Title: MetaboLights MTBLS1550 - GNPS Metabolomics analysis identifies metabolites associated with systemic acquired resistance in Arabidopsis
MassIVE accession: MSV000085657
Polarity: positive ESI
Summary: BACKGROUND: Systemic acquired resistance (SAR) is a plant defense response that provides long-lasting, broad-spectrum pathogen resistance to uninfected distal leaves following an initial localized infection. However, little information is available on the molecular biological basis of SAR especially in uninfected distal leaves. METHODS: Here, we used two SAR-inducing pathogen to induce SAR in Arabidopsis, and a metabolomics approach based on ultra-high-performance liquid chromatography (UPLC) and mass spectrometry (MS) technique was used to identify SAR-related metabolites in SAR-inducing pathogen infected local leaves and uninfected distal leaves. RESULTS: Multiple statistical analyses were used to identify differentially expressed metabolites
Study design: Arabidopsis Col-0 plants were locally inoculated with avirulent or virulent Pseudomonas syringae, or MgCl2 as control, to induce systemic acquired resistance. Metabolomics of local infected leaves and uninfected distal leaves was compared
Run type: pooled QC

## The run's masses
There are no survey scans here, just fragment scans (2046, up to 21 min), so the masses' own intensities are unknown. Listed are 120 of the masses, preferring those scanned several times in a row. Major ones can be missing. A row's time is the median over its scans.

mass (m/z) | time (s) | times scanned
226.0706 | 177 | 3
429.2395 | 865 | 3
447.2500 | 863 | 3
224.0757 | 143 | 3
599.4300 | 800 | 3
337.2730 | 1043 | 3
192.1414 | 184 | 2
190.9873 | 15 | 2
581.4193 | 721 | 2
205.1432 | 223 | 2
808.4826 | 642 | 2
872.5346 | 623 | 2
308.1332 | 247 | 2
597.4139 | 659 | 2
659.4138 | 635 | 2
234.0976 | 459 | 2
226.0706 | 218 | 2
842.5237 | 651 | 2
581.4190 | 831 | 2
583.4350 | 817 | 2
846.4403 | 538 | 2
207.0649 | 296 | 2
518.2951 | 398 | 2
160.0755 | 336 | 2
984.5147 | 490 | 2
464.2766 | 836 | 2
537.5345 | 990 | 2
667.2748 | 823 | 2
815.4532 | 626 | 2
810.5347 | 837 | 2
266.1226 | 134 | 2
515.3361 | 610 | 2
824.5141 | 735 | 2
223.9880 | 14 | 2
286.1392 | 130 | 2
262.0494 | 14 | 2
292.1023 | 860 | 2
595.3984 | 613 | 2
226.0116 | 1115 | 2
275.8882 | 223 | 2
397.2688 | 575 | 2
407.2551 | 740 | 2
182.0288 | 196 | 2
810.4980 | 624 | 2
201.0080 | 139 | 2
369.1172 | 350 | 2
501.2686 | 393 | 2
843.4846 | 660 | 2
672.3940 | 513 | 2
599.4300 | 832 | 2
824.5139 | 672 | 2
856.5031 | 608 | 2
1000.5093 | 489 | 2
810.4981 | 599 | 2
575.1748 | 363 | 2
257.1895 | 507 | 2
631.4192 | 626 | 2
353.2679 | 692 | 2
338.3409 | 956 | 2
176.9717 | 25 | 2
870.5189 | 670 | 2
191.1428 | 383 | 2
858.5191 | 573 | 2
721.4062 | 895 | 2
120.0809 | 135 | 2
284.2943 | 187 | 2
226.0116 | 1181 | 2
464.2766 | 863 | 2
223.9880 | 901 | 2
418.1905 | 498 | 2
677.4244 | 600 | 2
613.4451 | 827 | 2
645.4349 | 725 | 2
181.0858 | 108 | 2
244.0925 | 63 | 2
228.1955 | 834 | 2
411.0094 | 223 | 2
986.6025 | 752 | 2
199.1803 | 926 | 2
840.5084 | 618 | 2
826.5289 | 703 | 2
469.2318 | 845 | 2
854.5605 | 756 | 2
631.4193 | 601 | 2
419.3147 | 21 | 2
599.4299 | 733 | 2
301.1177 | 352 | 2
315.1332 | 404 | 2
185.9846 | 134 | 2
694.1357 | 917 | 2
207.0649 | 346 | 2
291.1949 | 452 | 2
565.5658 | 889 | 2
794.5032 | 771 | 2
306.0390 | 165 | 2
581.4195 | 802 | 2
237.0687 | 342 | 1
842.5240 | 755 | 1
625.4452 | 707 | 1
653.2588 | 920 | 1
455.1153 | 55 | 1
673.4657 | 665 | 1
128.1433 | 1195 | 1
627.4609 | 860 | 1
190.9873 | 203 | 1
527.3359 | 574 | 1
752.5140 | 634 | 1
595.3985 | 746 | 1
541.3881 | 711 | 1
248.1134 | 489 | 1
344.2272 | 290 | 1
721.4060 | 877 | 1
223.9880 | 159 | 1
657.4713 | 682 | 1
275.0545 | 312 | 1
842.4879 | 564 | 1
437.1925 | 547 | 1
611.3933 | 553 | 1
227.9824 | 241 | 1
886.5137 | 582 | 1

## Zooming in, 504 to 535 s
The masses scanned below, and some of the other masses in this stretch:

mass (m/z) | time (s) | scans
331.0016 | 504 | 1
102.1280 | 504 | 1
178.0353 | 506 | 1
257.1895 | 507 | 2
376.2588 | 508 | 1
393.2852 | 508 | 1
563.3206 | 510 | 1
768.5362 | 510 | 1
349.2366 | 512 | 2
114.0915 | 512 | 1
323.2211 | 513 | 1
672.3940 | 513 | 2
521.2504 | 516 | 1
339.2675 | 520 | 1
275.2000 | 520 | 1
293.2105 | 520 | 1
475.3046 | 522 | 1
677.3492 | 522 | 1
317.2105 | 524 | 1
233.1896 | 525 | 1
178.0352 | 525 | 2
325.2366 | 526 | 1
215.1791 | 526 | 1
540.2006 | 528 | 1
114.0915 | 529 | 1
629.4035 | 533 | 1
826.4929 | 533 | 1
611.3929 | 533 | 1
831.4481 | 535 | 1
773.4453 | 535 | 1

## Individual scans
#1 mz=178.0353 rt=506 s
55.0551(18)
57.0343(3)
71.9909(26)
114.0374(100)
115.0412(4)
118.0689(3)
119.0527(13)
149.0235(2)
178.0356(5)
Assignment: [M+H]+ of sulforaphane (C6H11NOS2); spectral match. C[S+]([O-])CCCCN=C=S. Compound class: Organosulfur compounds > Sulfoxides.
Fragment ions: m/z 178.0356 C6H12NOS2+ precursor; m/z 119.0527 C5H11OS+ (CHNS lost); m/z 118.0689 C5H12NS+ (COS lost); m/z 114.0374 C5H8NS+ (CH4OS lost); m/z 71.9909 C2H2NS+; m/z 55.0551 C4H7+

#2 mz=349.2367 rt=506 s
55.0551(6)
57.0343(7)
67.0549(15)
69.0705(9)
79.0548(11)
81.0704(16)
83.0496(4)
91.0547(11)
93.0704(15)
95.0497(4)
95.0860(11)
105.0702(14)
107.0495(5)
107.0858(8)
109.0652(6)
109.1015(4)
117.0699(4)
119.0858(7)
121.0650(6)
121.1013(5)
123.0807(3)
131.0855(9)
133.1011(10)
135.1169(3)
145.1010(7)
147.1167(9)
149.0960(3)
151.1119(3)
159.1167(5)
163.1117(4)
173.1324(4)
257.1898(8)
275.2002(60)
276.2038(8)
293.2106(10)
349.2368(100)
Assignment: The ion is C21H33O4+.
Fragment ions: m/z 349.2368 C21H33O4+ precursor; m/z 275.2002 C18H27O2+ (C3H6O2 lost); m/z 257.1898 C18H25O+ (C3H8O3 lost); m/z 173.1324 C13H17+; m/z 163.1117 C11H15O+; m/z 159.1167 C12H15+; m/z 151.1119 C10H15O+; m/z 149.0960 C10H13O+; m/z 147.1167 C11H15+; m/z 145.1010 C11H13+; m/z 135.1169 C10H15+; m/z 133.1011 C10H13+; m/z 131.0855 C10H11+; m/z 123.0807 C8H11O+; m/z 121.1013 C9H13+; m/z 121.0650 C8H9O+; m/z 119.0858 C9H11+; m/z 117.0699 C9H9+; m/z 109.1015 C8H13+; m/z 109.0652 C7H9O+; m/z 107.0858 C8H11+; m/z 107.0495 C7H7O+; m/z 105.0702 C8H9+; m/z 95.0860 C7H11+; m/z 95.0497 C6H7O+; m/z 93.0704 C7H9+; m/z 91.0547 C7H7+; m/z 83.0496 C5H7O+; m/z 81.0704 C6H9+; m/z 79.0548 C6H7+; m/z 69.0705 C5H9+; m/z 67.0549 C5H7+; m/z 57.0343 C3H5O+; m/z 55.0551 C4H7+
Ranked candidates for C21H34O5 [M+H-H2O]+: 21% CCC=CCC1C(=O)C=CC1CCCCCCCC(=O)OCC(O)CO; 79% something else

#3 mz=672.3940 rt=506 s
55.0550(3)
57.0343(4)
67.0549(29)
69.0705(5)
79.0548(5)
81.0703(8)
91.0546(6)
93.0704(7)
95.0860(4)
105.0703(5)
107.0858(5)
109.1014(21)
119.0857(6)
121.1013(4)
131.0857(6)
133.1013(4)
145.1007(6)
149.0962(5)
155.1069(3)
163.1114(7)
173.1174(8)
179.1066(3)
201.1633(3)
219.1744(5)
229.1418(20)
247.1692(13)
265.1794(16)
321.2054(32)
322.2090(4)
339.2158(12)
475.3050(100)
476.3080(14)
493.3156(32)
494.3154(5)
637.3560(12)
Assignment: Best ion formula, uncertain: C34H58NO12+.
Fragment ions: m/z 493.3156 C28H45O7+; m/z 475.3050 C28H43O6+; m/z 265.1794 C16H25O3+; m/z 247.1692 C16H23O2+; m/z 219.1744 C15H23O+; m/z 173.1174 C9H17O3+; m/z 163.1114 C11H15O+; m/z 149.0962 C10H13O+; m/z 145.1007 C11H13+; m/z 131.0857 C10H11+; m/z 121.1013 C9H13+; m/z 119.0857 C9H11+; m/z 109.1014 C8H13+; m/z 107.0858 C8H11+; m/z 105.0703 C8H9+; m/z 95.0860 C7H11+; m/z 93.0704 C7H9+; m/z 91.0546 C7H7+; m/z 81.0703 C6H9+; m/z 79.0548 C6H7+; m/z 69.0705 C5H9+; m/z 67.0549 C5H7+

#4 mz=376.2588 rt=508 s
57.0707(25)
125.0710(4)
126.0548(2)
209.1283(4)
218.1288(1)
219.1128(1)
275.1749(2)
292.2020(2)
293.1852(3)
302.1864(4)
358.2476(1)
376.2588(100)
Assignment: Likely CC(C)(C)C(=O)Nc1cc(NC(=O)C(C)(C)C)cc(NC(=O)C(C)(C)C)c1 (C21H33N3O3, [M+H]+). Likely class: Benzene and substituted derivatives.
Fragment ions: m/z 376.2588 C21H34N3O3+ precursor; m/z 302.1864 C17H24N3O2+ (C4H10O lost); m/z 292.2020 C16H26N3O2+ (C5H8O lost); m/z 219.1128 C12H15N2O2+; m/z 218.1288 C12H16N3O+; m/z 209.1283 C11H17N2O2+; m/z 126.0548 C6H8NO2+; m/z 125.0710 C6H9N2O+; m/z 57.0707 C4H9+
Ranked candidates for C21H33N3O3 [M+H]+: 75% CC(C)(C)C(=O)Nc1cc(NC(=O)C(C)(C)C)cc(NC(=O)C(C)(C)C)c1; 25% something else

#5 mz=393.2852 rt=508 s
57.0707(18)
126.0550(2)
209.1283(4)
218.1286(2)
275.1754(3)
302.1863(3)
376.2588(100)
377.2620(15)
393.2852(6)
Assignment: Comes out with scan 4, and together they fit one molecule, C21H33N3O3, as [M+H]+ there and [M+NH4]+ here. So this ion is probably C21H37N4O3+.

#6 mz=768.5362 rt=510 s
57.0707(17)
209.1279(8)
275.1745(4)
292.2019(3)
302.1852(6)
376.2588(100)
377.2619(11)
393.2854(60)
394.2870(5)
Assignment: Comes out with scan 4, and the two masses fit one molecule, C21H33N3O3, as [M+H]+ there and [2M+NH4]+ here. [2M+NH4]+ of C21H33N3O3; best candidate, uncertain: CC(C)(C)C(=O)Nc1cc(NC(=O)C(C)(C)C)cc(NC(=O)C(C)(C)C)c1. Likely class: Benzene and substituted derivatives. Another ion of the same compound would help confirm this.
Fragment ions: m/z 376.2588 C19H32N6O2+•; m/z 57.0707 C4H9+

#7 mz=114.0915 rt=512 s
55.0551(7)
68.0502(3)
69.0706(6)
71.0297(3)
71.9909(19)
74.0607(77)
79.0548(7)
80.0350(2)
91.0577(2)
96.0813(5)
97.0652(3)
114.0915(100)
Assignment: The ion is C6H12NO+.
Fragment ions: m/z 114.0915 C6H12NO+ precursor; m/z 96.0813 C6H10N+ (H2O lost); m/z 79.0548 C6H7+ (H2O + NH3 lost); m/z 74.0607 C3H8NO+ (C3H4 lost); m/z 69.0706 C5H9+ (CH3NO lost); m/z 55.0551 C4H7+ (C2H5NO lost)

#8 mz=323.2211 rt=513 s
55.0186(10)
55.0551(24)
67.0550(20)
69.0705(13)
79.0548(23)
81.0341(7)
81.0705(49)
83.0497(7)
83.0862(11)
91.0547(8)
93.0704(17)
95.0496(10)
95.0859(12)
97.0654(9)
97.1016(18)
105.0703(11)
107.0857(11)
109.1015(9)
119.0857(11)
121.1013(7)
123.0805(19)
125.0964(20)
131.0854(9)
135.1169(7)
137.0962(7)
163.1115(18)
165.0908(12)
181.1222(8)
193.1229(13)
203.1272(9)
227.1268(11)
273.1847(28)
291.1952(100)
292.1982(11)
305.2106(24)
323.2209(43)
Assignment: A weak lead: FA 18:4;O2 methyl ester, C19H30O4, [M+H]+.
Fragment ions: m/z 323.2209 C19H31O4+ precursor; m/z 291.1952 C18H27O3+ (CH4O lost); m/z 273.1847 C18H25O2+; m/z 193.1229 C12H17O2+; m/z 181.1222 C11H17O2+; m/z 165.0908 C10H13O2+; m/z 163.1115 C11H15O+; m/z 137.0962 C9H13O+; m/z 135.1169 C10H15+; m/z 131.0854 C10H11+; m/z 125.0964 C8H13O+; m/z 123.0805 C8H11O+; m/z 121.1013 C9H13+; m/z 119.0857 C9H11+; m/z 109.1015 C8H13+; m/z 107.0857 C8H11+; m/z 105.0703 C8H9+; m/z 97.1016 C7H13+; m/z 97.0654 C6H9O+; m/z 95.0859 C7H11+; m/z 95.0496 C6H7O+; m/z 93.0704 C7H9+; m/z 91.0547 C7H7+; m/z 83.0862 C6H11+; m/z 83.0497 C5H7O+; m/z 81.0705 C6H9+; m/z 81.0341 C5H5O+; m/z 79.0548 C6H7+; m/z 69.0705 C5H9+; m/z 67.0550 C5H7+; m/z 55.0551 C4H7+; m/z 55.0186 C3H3O+

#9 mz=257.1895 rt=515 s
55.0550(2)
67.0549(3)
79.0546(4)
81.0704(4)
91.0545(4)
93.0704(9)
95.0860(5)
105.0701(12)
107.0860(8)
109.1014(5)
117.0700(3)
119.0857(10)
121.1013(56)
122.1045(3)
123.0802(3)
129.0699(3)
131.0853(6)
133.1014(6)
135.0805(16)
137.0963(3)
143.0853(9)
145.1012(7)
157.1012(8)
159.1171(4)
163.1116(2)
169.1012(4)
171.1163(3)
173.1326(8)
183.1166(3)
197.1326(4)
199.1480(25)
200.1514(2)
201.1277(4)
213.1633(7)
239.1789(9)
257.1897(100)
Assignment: The ion is C18H25O+. Likely class: Prenol lipids.
Fragment ions: m/z 257.1897 C18H25O+ precursor; m/z 239.1789 C18H23+ (H2O lost); m/z 213.1633 C16H21+ (C2H4O lost); m/z 201.1277 C14H17O+ (C4H8 lost); m/z 199.1480 C15H19+ (C3H6O lost); m/z 197.1326 C15H17+ (C3H8O lost); m/z 183.1166 C14H15+ (C4H10O lost); m/z 173.1326 C13H17+ (C5H8O lost); m/z 171.1163 C13H15+ (C5H10O lost); m/z 169.1012 C13H13+ (C5H12O lost); m/z 159.1171 C12H15+ (C6H10O lost); m/z 157.1012 C12H13+; m/z 145.1012 C11H13+; m/z 143.0853 C11H11+; m/z 137.0963 C9H13O+; m/z 135.0805 C9H11O+; m/z 133.1014 C10H13+; m/z 131.0853 C10H11+; m/z 129.0699 C10H9+; m/z 123.0802 C8H11O+; m/z 121.1013 C9H13+; m/z 119.0857 C9H11+; m/z 117.0700 C9H9+; m/z 109.1014 C8H13+; m/z 107.0860 C8H11+; m/z 105.0701 C8H9+; m/z 95.0860 C7H11+; m/z 93.0704 C7H9+; m/z 91.0545 C7H7+; m/z 81.0704 C6H9+; m/z 79.0546 C6H7+; m/z 67.0549 C5H7+

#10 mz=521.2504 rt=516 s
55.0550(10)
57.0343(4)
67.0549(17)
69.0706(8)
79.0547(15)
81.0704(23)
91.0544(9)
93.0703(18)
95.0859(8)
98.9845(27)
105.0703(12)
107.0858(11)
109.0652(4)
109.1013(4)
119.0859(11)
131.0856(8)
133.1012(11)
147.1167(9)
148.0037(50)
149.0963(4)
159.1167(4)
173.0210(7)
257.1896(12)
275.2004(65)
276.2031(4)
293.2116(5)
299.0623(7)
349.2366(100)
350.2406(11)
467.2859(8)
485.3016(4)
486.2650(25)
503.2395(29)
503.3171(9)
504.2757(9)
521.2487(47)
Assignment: Best ion formula, uncertain: C24H42O10P+.
Fragment ions: m/z 521.2487 C24H42O10P+ precursor; m/z 293.2116 C18H29O3+; m/z 275.2004 C18H27O2+; m/z 257.1896 C18H25O+; m/z 173.0210 C3H10O6P+; m/z 149.0963 C10H13O+; m/z 147.1167 C11H15+; m/z 133.1012 C10H13+; m/z 131.0856 C10H11+; m/z 119.0859 C9H11+; m/z 109.0652 C7H9O+; m/z 107.0858 C8H11+; m/z 105.0703 C8H9+; m/z 98.9845 H4O4P+; m/z 95.0859 C7H11+; m/z 93.0703 C7H9+; m/z 91.0544 C7H7+; m/z 81.0704 C6H9+; m/z 79.0547 C6H7+; m/z 69.0706 C5H9+; m/z 67.0549 C5H7+; m/z 55.0550 C4H7+

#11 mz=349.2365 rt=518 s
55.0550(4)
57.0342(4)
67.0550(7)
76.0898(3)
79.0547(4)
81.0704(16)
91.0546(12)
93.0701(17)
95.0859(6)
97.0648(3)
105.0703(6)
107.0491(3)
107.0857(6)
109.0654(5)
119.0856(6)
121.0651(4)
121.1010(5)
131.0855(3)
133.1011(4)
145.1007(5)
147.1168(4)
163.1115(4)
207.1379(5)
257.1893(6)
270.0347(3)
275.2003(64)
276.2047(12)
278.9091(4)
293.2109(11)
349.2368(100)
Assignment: The ion is C21H33O4+.
Fragment ions: m/z 349.2368 C21H33O4+ precursor; m/z 293.2109 C18H29O3+ (C3H4O lost); m/z 275.2003 C18H27O2+ (C3H6O2 lost); m/z 207.1379 C13H19O2+; m/z 163.1115 C11H15O+; m/z 147.1168 C11H15+; m/z 145.1007 C11H13+; m/z 133.1011 C10H13+; m/z 131.0855 C10H11+; m/z 121.1010 C9H13+; m/z 121.0651 C8H9O+; m/z 119.0856 C9H11+; m/z 109.0654 C7H9O+; m/z 107.0857 C8H11+; m/z 107.0491 C7H7O+; m/z 105.0703 C8H9+; m/z 97.0648 C6H9O+; m/z 95.0859 C7H11+; m/z 93.0701 C7H9+; m/z 91.0546 C7H7+; m/z 81.0704 C6H9+; m/z 79.0547 C6H7+; m/z 67.0550 C5H7+; m/z 57.0342 C3H5O+; m/z 55.0550 C4H7+
Ranked candidates for C21H34O5 [M+H-H2O]+: 20% CCC=CCC1C(=O)C=CC1CCCCCCCC(=O)OCC(O)CO; 80% something else

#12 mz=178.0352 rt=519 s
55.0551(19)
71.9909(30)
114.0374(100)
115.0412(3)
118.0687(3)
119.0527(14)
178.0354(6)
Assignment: [M+H]+, C6H11NOS2, C[S+]([O-])CCCCN=C=S, sulforaphane [level 2]. Class: Organosulfur compounds / Sulfoxides.
Fragment ions: m/z 178.0354 C6H12NOS2+ precursor; m/z 119.0527 C5H11OS+ (CHNS lost); m/z 118.0687 C5H12NS+ (COS lost); m/z 114.0374 C5H8NS+ (CH4OS lost); m/z 71.9909 C2H2NS+; m/z 55.0551 C4H7+

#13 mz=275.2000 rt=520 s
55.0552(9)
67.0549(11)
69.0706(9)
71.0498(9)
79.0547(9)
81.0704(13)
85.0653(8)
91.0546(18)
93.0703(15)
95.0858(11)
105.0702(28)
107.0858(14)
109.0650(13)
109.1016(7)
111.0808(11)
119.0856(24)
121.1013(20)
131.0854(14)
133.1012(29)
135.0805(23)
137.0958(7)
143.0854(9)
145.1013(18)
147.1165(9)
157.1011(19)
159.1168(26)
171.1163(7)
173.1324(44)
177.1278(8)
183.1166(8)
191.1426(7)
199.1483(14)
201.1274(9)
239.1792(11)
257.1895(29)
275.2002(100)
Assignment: The ion is C18H27O2+.
Fragment ions: m/z 275.2002 C18H27O2+ precursor; m/z 239.1792 C18H23+ (2 H2O lost); m/z 201.1274 C14H17O+ (C4H10O lost); m/z 199.1483 C15H19+ (C3H8O2 lost); m/z 191.1426 C13H19O+ (C5H8O lost); m/z 177.1278 C12H17O+ (C6H10O lost); m/z 173.1324 C13H17+; m/z 171.1163 C13H15+; m/z 159.1168 C12H15+; m/z 157.1011 C12H13+; m/z 147.1165 C11H15+; m/z 145.1013 C11H13+; m/z 143.0854 C11H11+; m/z 137.0958 C9H13O+; m/z 135.0805 C9H11O+; m/z 133.1012 C10H13+; m/z 131.0854 C10H11+; m/z 121.1013 C9H13+; m/z 119.0856 C9H11+; m/z 111.0808 C7H11O+; m/z 109.1016 C8H13+; m/z 109.0650 C7H9O+; m/z 107.0858 C8H11+; m/z 105.0702 C8H9+; m/z 95.0858 C7H11+; m/z 93.0703 C7H9+; m/z 91.0546 C7H7+; m/z 85.0653 C5H9O+; m/z 81.0704 C6H9+; m/z 79.0547 C6H7+; m/z 71.0498 C4H7O+; m/z 69.0706 C5H9+; m/z 67.0549 C5H7+; m/z 55.0552 C4H7+
Ranked candidates for C18H26O2 [M+H]+: 7% CC(=O)C=CC=C(C)C=CC12OC1(C)CCCC2(C)C; 4% CC(=O)C=CC=C(C)C=CC1=C(C)C(O)CCC1(C)C; 89% something else

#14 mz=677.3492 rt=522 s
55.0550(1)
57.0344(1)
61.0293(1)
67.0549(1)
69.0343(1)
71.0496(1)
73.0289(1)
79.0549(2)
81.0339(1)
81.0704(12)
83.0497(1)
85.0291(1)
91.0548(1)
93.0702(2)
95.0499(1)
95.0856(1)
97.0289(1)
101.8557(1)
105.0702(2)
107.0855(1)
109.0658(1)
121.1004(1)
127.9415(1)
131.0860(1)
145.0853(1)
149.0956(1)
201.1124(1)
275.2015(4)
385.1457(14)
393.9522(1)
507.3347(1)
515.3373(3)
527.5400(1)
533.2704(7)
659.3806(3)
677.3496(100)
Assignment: Low-mass fragments fit 131.0860 C10H11+, 107.0855 C8H11+, 105.0702 C8H9+, 97.0289 C5H5O2+, 95.0856 C7H11+, 93.0702 C7H9+, 91.0548 C7H7+, 83.0497 C5H7O+, 81.0704 C6H9+, 81.0339 C5H5O+, 73.0289 C3H5O2+.

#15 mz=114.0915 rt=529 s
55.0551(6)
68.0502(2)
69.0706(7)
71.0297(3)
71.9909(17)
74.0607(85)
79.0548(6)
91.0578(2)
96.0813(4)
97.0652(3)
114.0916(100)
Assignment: The ion is C6H12NO+.
Fragment ions: m/z 114.0916 C6H12NO+ precursor; m/z 96.0813 C6H10N+ (H2O lost); m/z 79.0548 C6H7+ (H2O + NH3 lost); m/z 74.0607 C3H8NO+ (C3H4 lost); m/z 69.0706 C5H9+ (CH3NO lost); m/z 55.0551 C4H7+ (C2H5NO lost)

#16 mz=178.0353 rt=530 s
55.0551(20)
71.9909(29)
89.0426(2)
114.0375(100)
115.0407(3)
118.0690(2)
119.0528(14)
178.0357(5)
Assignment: C6H11NOS2, seen as [M+H]+. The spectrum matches sulforaphane, C[S+]([O-])CCCCN=C=S (MSI level 2). Class: Sulfoxides.
Fragment ions: m/z 178.0357 C6H12NOS2+ precursor; m/z 119.0528 C5H11OS+ (CHNS lost); m/z 118.0690 C5H12NS+ (COS lost); m/z 114.0375 C5H8NS+ (CH4OS lost); m/z 89.0426 C4H9S+ (C2H3NOS lost); m/z 71.9909 C2H2NS+; m/z 55.0551 C4H7+

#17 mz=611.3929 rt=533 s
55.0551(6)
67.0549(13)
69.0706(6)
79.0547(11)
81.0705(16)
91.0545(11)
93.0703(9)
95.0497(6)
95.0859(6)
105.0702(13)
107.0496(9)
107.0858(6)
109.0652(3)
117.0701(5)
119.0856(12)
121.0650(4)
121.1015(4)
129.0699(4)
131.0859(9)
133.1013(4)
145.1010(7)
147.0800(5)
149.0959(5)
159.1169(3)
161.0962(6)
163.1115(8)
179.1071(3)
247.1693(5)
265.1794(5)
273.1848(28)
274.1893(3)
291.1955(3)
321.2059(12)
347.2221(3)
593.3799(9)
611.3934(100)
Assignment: Best ion formula, uncertain: C37H55O7+.
Fragment ions: m/z 611.3934 C37H55O7+ precursor; m/z 347.2221 C21H31O4+; m/z 321.2059 C19H29O4+; m/z 291.1955 C18H27O3+; m/z 273.1848 C18H25O2+; m/z 265.1794 C16H25O3+; m/z 247.1693 C16H23O2+; m/z 179.1071 C11H15O2+; m/z 163.1115 C11H15O+; m/z 161.0962 C11H13O+; m/z 159.1169 C12H15+; m/z 149.0959 C10H13O+; m/z 147.0800 C10H11O+; m/z 145.1010 C11H13+; m/z 133.1013 C10H13+; m/z 131.0859 C10H11+; m/z 129.0699 C10H9+; m/z 121.1015 C9H13+; m/z 121.0650 C8H9O+; m/z 119.0856 C9H11+; m/z 117.0701 C9H9+; m/z 109.0652 C7H9O+; m/z 107.0858 C8H11+; m/z 107.0496 C7H7O+; m/z 105.0702 C8H9+; m/z 95.0859 C7H11+; m/z 95.0497 C6H7O+; m/z 93.0703 C7H9+; m/z 91.0545 C7H7+; m/z 81.0705 C6H9+; m/z 79.0547 C6H7+; m/z 69.0706 C5H9+; m/z 67.0549 C5H7+; m/z 55.0551 C4H7+

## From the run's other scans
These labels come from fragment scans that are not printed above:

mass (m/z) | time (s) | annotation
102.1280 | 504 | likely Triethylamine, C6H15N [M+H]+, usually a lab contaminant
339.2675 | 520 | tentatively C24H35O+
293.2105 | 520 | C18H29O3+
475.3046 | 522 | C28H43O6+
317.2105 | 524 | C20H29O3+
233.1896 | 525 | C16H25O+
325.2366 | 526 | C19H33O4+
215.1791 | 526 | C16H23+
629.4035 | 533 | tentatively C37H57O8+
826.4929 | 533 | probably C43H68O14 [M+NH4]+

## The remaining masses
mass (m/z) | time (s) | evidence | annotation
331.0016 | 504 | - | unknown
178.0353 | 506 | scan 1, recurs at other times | putatively sulforaphane, C6H11NOS2 [M+H]+ (perhaps background, or a peak's tail)
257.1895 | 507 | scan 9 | C18H25O+
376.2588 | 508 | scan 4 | likely CC(C)(C)C(=O)Nc1cc(NC(=O)C(C)(C)C)cc(NC(=O)C(C)(C)C)c1, C21H33N3O3 [M+H]+, usually a lab contaminant
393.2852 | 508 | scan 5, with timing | probably [M+NH4]+ of the molecule that gives 376.2588 (C21H33N3O3), usually a lab contaminant
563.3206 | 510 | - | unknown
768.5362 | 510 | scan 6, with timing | probably [2M+NH4]+ of the molecule that gives 376.2588 (C21H33N3O3), usually a lab contaminant
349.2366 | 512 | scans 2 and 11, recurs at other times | C21H33O4+ (perhaps background, or a peak's tail)
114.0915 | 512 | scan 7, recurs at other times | C6H12NO+ (perhaps background, or a peak's tail)
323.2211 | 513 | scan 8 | tentatively FA 18:4;O2 methyl ester, C19H30O4 [M+H]+
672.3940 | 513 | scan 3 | tentatively C34H58NO12+
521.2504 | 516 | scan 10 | tentatively C24H42O10P+
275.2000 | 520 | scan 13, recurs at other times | C18H27O2+ (perhaps background, or a peak's tail)
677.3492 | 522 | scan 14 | unknown
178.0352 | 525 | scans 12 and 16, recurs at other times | putatively sulforaphane, C6H11NOS2 [M+H]+ (perhaps background, or a peak's tail)
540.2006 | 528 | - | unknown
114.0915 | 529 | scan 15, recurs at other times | C6H12NO+ (perhaps background, or a peak's tail)
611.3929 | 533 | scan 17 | tentatively C37H55O7+
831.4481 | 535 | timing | probably [M+Na]+ of the molecule that gives 826.4929 (C43H68O14)
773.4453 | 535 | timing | probably [M+H-2H2O]+ of the molecule that gives 826.4929 (C43H68O14)

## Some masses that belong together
- At 508 s, 3 masses probably come from one molecule, likely CC(C)(C)C(=O)Nc1cc(NC(=O)C(C)(C)C)cc(NC(=O)C(C)(C)C)c1 (C21H33N3O3), usually a lab contaminant: 376.2588 [M+H]+, 393.2852 [M+NH4]+ and 768.5362 [2M+NH4]+.
- At 533 s, 3 masses probably come from one molecule, C43H68O14: 826.4929 [M+NH4]+, 831.4481 [M+Na]+ and 773.4453 [M+H-2H2O]+.